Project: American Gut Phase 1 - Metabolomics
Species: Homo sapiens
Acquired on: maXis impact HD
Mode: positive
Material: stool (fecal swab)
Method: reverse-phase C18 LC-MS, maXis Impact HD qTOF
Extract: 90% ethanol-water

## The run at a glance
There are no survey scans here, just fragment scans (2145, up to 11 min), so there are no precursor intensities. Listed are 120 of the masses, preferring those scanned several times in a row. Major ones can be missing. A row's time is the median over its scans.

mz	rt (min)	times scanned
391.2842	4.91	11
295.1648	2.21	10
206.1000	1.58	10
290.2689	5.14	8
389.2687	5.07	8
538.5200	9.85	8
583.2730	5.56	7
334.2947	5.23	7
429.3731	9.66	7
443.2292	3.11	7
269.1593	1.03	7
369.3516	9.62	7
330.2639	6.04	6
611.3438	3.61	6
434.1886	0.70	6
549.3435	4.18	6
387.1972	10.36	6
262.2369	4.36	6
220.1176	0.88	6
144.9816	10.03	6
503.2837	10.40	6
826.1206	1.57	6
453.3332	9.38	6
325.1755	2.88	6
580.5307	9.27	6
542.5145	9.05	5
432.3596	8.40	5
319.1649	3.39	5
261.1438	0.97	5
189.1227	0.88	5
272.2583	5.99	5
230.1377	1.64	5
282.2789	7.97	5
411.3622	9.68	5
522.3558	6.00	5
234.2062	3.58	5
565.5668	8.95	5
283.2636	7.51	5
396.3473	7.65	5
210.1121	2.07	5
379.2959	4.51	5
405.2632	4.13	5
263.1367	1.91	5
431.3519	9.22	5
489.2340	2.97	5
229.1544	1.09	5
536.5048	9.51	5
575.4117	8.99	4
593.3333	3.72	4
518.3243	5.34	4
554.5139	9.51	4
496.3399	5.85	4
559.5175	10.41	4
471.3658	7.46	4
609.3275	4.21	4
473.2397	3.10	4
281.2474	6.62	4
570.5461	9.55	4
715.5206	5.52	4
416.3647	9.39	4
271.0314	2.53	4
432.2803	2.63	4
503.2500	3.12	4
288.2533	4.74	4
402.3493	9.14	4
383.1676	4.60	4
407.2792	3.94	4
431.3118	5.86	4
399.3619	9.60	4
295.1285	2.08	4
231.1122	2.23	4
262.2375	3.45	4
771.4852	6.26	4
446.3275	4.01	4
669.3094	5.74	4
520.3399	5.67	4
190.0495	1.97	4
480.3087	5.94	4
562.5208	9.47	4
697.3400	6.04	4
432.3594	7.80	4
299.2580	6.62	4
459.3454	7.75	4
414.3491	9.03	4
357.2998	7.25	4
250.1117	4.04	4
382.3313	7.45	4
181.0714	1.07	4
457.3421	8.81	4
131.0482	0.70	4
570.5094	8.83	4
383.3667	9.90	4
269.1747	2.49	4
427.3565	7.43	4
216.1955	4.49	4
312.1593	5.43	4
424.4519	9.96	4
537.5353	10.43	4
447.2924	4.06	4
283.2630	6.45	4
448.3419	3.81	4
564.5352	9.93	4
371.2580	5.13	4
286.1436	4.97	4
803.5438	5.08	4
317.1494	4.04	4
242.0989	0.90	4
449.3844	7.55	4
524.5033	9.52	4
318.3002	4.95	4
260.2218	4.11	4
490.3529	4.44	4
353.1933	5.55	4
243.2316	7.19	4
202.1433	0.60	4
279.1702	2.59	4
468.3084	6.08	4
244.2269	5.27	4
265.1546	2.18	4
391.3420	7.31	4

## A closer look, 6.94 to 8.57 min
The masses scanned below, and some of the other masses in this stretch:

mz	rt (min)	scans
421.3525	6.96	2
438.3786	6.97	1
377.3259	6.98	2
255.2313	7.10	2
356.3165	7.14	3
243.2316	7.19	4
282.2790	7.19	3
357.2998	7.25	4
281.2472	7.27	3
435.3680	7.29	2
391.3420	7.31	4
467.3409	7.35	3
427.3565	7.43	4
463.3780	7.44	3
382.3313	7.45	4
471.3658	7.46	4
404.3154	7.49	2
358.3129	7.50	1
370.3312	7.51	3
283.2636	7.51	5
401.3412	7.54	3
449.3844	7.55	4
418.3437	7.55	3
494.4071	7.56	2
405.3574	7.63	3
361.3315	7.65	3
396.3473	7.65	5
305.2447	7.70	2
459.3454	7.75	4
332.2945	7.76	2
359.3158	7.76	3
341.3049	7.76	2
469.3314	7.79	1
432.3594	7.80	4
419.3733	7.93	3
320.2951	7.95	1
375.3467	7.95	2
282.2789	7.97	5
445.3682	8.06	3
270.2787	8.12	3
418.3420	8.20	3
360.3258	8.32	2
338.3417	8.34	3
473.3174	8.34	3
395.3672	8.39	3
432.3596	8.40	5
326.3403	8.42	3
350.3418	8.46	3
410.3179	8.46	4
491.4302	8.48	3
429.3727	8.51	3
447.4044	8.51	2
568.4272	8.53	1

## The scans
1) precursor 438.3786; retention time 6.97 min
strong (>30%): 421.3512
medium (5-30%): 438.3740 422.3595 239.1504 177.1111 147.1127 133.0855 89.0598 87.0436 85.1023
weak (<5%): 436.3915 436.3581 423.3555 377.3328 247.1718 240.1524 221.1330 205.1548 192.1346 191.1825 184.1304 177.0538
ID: Likely formula C23H48O6 ([M+NH4]+, ion C23H52NO6+). Likely class: Organooxygen compounds.
Chance of each structure for C23H48O6 [M+NH4]+: 0.37 2-[2-[2-[2-(2-tridecoxyethoxy)ethoxy]ethoxy]ethoxy]ethanol, CCCCCCCCCCCCCOCCOCCOCCOCCOCCO; 0.03 CCCCCCCCCCC(C)COCCOCCOCCOCCOCCO (in silico); 0.60 other
Peak formulas, by exact mass: 87.0436 = C4H7O2+; 421.3512 = C23H49O6+; 438.3740 = precursor

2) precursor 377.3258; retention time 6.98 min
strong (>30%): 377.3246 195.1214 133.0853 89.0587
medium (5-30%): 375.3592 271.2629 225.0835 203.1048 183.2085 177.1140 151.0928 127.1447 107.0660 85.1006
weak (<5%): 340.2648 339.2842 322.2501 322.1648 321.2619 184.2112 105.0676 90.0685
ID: Likely formula C21H44O5 ([M+H]+, ion C21H45O5+). Likely class: Organooxygen compounds.
Chance of each structure for C21H44O5 [M+H]+: 0.43 2-[2-[2-(2-tridecoxyethoxy)ethoxy]ethoxy]ethanol, CCCCCCCCCCCCCOCCOCCOCCOCCO; 0.05 2-[2-[2-[2-(11-methyldodecoxy)ethoxy]ethoxy]ethoxy]ethanol, CC(C)CCCCCCCCCCOCCOCCOCCOCCO; 0.52 other
Peak formulas, by exact mass: 85.1006 = C6H13+; 195.1214 = C8H19O5+; 271.2629 = C17H35O2+; 321.2619 = C17H37O5+; 377.3246 = precursor

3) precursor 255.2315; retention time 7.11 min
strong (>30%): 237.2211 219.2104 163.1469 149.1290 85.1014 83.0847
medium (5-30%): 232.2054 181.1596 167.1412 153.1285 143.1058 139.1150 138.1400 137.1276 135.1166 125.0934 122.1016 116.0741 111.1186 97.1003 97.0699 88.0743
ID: Composition C16H31O2+; not identified further.
Peak formulas, by exact mass: 83.0847 = C6H11+; 85.1014 = C6H13+; 97.1003 = C7H13+; 135.1166 = C10H15+; 143.1058 = C8H15O2+; 219.2104 = C16H27+; 237.2211 = C16H29O+

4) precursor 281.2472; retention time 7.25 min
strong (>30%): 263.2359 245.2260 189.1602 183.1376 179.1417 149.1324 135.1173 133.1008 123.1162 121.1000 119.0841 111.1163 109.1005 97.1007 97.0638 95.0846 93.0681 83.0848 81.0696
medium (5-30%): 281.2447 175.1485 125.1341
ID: Composition C18H33O2+; not identified further.
Peak formulas, by exact mass: 81.0696 = C6H9+; 83.0848 = C6H11+; 95.0846 = C7H11+; 97.0638 = C6H9O+; 97.1007 = C7H13+; 109.1005 = C8H13+; 111.1163 = C8H15+; 119.0841 = C9H11+; 121.1000 = C9H13+; 123.1162 = C9H15+; 133.1008 = C10H13+; 135.1173 = C10H15+; 149.1324 = C11H17+; 179.1417 = C12H19O+; 183.1376 = C11H19O2+; 245.2260 = C18H29+; 263.2359 = C18H31O+; 281.2447 = precursor

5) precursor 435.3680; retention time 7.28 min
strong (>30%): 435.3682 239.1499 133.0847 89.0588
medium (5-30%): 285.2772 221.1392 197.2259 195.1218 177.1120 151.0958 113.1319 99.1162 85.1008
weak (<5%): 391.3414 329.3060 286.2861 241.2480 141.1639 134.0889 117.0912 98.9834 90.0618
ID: Likely formula C24H50O6 ([M+H]+, ion C24H51O6+). Likely class: Organooxygen compounds.
Chance of each structure for C24H50O6 [M+H]+: 0.47 CCCCCCCCCCCCCCOCCOCCOCCOCCOCCO; 0.53 other
Peak formulas, by exact mass: 85.1008 = C6H13+; 99.1162 = C7H15+; 113.1319 = C8H17+; 117.0912 = C6H13O2+; 141.1639 = C10H21+; 151.0958 = C6H15O4+; 195.1218 = C8H19O5+; 197.2259 = C14H29+; 285.2772 = C18H37O2+; 391.3414 = C22H47O5+; 435.3682 = precursor

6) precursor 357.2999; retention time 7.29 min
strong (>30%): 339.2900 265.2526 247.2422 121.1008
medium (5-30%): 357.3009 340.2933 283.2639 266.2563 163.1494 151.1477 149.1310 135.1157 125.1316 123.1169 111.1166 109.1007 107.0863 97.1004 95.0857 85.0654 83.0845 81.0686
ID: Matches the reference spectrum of MG 18:1: C21H40O4, ion [M+H]+. Belongs to monoacylglycerol.
Peak formulas, by exact mass: 81.0686 = C6H9+; 83.0845 = C6H11+; 85.0654 = C5H9O+; 95.0857 = C7H11+; 97.1004 = C7H13+; 109.1007 = C8H13+; 111.1166 = C8H15+; 121.1008 = C9H13+; 123.1169 = C9H15+; 125.1316 = C9H17+; 135.1157 = C10H15+; 149.1310 = C11H17+; 151.1477 = C11H19+; 247.2422 = C18H31+; 265.2526 = C18H33O+; 357.3009 = precursor

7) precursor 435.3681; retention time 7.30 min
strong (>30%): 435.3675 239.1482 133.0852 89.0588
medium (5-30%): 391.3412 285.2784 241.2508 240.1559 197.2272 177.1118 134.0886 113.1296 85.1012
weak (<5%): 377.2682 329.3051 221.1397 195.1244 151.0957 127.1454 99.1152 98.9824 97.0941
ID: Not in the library, but it fragments like Laureth-5 (CCCCCCCCCCCCOCCOCCOCCOCCOCCO) offset by +28.0313 = +C2H4. So [M+H]+ of C24H50O6. Likely change: C2H4 more (chain two carbons longer, or two methyls). The link is tentative.
Peak formulas, by exact mass: 85.1012 = C6H13+; 151.0957 = C6H15O4+; 239.1482 = C10H23O6+; 435.3675 = precursor

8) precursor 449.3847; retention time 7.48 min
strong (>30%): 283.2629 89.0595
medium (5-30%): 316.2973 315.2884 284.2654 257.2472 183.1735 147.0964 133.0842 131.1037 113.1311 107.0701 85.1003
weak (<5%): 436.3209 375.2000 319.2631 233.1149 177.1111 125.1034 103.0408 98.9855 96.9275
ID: Tentative composition C25H53O6+. This scan alone may not settle the call. Some main peaks are unassigned, so the spectrum may be mixed.

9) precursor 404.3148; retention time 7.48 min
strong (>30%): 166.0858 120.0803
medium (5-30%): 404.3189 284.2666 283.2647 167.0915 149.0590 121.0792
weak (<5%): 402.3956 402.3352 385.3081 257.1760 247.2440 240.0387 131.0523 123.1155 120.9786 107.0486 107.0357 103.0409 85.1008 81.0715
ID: [M+H]+ of C25H41NO3; probably Phe-C16:0, CCCCCCCCCCCCCCCC(=O)NC(Cc1ccccc1)C(=O)O or a near isomer. Likely class: Carboxylic acids and derivatives.
Peak formulas, by exact mass: 85.1008 = C6H13+; 107.0486 = C7H7O+; 120.0803 = C8H10N+; 123.1155 = C9H15+; 149.0590 = C9H9O2+; 166.0858 = C9H12NO2+; 404.3189 = precursor

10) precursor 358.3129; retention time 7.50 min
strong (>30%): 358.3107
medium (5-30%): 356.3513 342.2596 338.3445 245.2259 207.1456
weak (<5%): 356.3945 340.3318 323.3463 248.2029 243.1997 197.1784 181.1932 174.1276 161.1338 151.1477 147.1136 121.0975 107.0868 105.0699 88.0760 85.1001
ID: By mass alone: 151.1477 C11H19+, 105.0699 C8H9+, 88.0760 C4H10NO+. No confident formula. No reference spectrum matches.

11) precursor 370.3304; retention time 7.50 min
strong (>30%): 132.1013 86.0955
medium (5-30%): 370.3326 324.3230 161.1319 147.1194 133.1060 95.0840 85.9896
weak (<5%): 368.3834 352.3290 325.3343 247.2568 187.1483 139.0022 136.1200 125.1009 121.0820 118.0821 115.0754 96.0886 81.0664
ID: Composition C22H44NO3+; not identified further. This scan alone may not settle the call.
Peak formulas, by exact mass: 86.0955 = C5H12N+; 132.1013 = C6H14NO2+; 161.1319 = C12H17+; 187.1483 = C14H19+; 370.3326 = precursor

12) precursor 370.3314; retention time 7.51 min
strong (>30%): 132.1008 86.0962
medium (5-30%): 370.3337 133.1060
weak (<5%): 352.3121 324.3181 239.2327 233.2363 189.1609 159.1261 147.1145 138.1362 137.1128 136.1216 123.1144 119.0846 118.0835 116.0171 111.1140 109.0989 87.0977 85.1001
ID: Composition C22H44NO3+; not identified further. This scan alone may not settle the call.
Peak formulas, by exact mass: 86.0962 = C5H12N+; 132.1008 = C6H14NO2+; 370.3337 = precursor

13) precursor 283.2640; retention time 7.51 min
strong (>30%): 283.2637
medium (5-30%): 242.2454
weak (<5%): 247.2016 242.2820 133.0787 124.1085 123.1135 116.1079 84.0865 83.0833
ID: Composition C18H35O2+; not identified further. This scan alone may not settle the call.

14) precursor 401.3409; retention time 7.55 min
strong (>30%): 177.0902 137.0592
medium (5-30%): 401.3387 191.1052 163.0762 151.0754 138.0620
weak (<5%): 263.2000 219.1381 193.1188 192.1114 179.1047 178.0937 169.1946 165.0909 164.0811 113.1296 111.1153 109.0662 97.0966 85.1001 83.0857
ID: Composition C27H45O2+; not identified further.
Peak formulas, by exact mass: 137.0592 = C8H9O2+; 151.0754 = C9H11O2+; 177.0902 = C11H13O2+; 191.1052 = C12H15O2+; 401.3387 = precursor

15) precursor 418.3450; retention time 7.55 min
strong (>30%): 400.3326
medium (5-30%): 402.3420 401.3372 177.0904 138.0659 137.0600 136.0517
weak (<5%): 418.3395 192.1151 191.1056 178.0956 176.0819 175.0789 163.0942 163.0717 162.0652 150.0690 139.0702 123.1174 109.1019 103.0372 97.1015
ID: Losses from the precursor: H2O to 400.3326. Formula candidates: C23H49NO3P+ 0.12. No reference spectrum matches.

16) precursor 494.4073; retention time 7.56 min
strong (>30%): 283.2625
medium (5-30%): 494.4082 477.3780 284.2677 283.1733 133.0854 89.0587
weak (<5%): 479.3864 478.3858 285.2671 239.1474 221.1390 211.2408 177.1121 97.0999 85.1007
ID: Composition C26H56NO7+; not identified further. Some main peaks are unassigned, so the spectrum may be mixed.

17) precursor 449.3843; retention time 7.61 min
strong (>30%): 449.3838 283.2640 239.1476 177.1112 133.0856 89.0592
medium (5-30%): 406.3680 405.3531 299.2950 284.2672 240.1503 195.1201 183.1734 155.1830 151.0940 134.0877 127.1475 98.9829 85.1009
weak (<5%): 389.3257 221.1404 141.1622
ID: Tentatively CCCCCCCCCCCCCCCOCCOCCOCCOCCOCCO or a related isomer (C25H52O6, [M+H]+). Likely class: Organooxygen compounds.
Chance of each structure for C25H52O6 [M+H]+: 0.40 CCCCCCCCCCCCCCCOCCOCCOCCOCCOCCO; 0.60 other
Peak formulas, by exact mass: 85.1009 = C6H13+; 127.1475 = C9H19+; 183.1734 = C12H23O+; 239.1476 = C10H23O6+; 389.3257 = C22H45O5+; 449.3838 = precursor

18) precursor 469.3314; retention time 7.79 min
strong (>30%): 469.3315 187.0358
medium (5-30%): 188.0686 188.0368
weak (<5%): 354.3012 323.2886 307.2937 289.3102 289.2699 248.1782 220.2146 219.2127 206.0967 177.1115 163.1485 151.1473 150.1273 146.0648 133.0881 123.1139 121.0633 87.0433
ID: Tentative composition C30H45O4+.

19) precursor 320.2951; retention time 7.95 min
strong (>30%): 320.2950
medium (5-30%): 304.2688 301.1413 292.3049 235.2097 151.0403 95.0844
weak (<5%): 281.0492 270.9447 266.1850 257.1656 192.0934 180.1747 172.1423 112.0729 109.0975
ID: Tentative composition C21H38NO+.

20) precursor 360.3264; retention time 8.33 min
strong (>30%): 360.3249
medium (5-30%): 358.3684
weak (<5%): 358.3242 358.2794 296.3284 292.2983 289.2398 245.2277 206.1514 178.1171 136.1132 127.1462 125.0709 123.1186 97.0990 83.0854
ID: By mass alone: 125.0709 C6H9N2O+, 83.0854 C6H11+. No confident formula. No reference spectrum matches.

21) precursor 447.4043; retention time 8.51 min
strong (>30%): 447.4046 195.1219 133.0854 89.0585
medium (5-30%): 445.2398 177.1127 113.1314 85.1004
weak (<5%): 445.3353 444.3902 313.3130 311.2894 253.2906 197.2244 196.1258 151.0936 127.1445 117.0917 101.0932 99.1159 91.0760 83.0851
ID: Likely formula C26H54O5 ([M+H]+, ion C26H55O5+).
Chance of each structure for C26H54O5 [M+H]+: 0.49 2-[2-[2-(2-octadecoxyethoxy)ethoxy]ethoxy]ethanol, CCCCCCCCCCCCCCCCCCOCCOCCOCCOCCO; 0.51 other
Peak formulas, by exact mass: 83.0851 = C6H11+; 85.1004 = C6H13+; 91.0760 = C4H11O2+; 99.1159 = C7H15+; 113.1314 = C8H17+; 195.1219 = C8H19O5+; 447.4046 = precursor

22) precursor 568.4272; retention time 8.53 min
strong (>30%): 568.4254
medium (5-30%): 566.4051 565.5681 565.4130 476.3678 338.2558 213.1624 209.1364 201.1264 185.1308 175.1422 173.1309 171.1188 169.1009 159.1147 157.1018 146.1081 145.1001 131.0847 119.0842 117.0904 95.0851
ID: By mass alone: 169.1009 C13H13+, 145.1001 C11H13+, 131.0847 C10H11+, 117.0904 C6H13O2+, 95.0851 C7H11+. No confident formula. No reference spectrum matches.

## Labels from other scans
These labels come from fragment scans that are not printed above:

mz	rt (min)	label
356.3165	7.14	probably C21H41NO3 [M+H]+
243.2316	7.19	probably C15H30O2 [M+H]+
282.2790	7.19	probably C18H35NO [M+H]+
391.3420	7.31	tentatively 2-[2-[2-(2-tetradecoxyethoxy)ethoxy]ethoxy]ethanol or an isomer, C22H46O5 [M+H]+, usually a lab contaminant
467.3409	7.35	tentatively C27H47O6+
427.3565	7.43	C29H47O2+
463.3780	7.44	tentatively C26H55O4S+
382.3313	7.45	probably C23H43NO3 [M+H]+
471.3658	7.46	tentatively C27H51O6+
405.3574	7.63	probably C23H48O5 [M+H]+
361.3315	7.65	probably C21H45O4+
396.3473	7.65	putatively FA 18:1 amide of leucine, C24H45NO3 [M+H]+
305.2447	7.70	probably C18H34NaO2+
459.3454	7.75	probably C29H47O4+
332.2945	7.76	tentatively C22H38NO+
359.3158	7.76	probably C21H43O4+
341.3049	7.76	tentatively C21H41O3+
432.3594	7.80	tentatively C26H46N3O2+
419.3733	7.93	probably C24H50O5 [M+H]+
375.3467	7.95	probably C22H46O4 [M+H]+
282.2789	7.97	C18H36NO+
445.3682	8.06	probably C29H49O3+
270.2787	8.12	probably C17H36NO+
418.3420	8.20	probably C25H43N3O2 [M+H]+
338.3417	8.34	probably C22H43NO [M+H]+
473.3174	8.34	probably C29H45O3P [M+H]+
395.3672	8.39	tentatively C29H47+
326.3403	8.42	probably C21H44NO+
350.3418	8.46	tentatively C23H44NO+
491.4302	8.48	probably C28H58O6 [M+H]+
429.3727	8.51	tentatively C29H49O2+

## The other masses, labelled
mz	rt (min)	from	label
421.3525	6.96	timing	probably [M+H]+ of the molecule that gives 438.3786 (C23H48O6), in a PEG-type series, so probably a contaminant
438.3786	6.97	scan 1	probably C23H48O6 [M+NH4]+, in a PEG-type series, so probably a contaminant
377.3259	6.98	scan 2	probably C21H44O5 [M+H]+, in a PEG-type series, so probably a contaminant
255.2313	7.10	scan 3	C16H31O2+
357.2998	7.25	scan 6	putatively MG 18:1, C21H40O4 [M+H]+
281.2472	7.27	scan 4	C18H33O2+
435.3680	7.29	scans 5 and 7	probably C24H50O6 [M+H]+, in a PEG-type series, so probably a contaminant
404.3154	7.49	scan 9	likely Phe-C16:0 or an isomer, C25H41NO3 [M+H]+
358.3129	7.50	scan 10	not assigned
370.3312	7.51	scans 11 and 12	probably C22H44NO3+
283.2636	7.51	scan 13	probably C18H35O2+
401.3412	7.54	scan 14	C27H45O2+
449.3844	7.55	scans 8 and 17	tentatively CCCCCCCCCCCCCCCOCCOCCOCCOCCOCCO or an isomer, C25H52O6 [M+H]+, usually a lab contaminant
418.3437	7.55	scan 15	not assigned
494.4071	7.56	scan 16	probably C26H56NO7+ (the spectrum may be mixed)
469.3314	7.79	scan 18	tentatively C30H45O4+
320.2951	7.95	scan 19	tentatively C21H38NO+
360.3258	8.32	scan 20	not assigned
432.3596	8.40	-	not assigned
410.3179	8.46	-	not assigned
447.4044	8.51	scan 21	probably C26H54O5 [M+H]+
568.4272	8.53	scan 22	not assigned

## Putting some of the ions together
- At 6.97 min, 2 masses probably come from one molecule, C23H48O6, in a PEG-type series, so probably a contaminant: 438.3786 [M+NH4]+ and 421.3525 [M+H]+.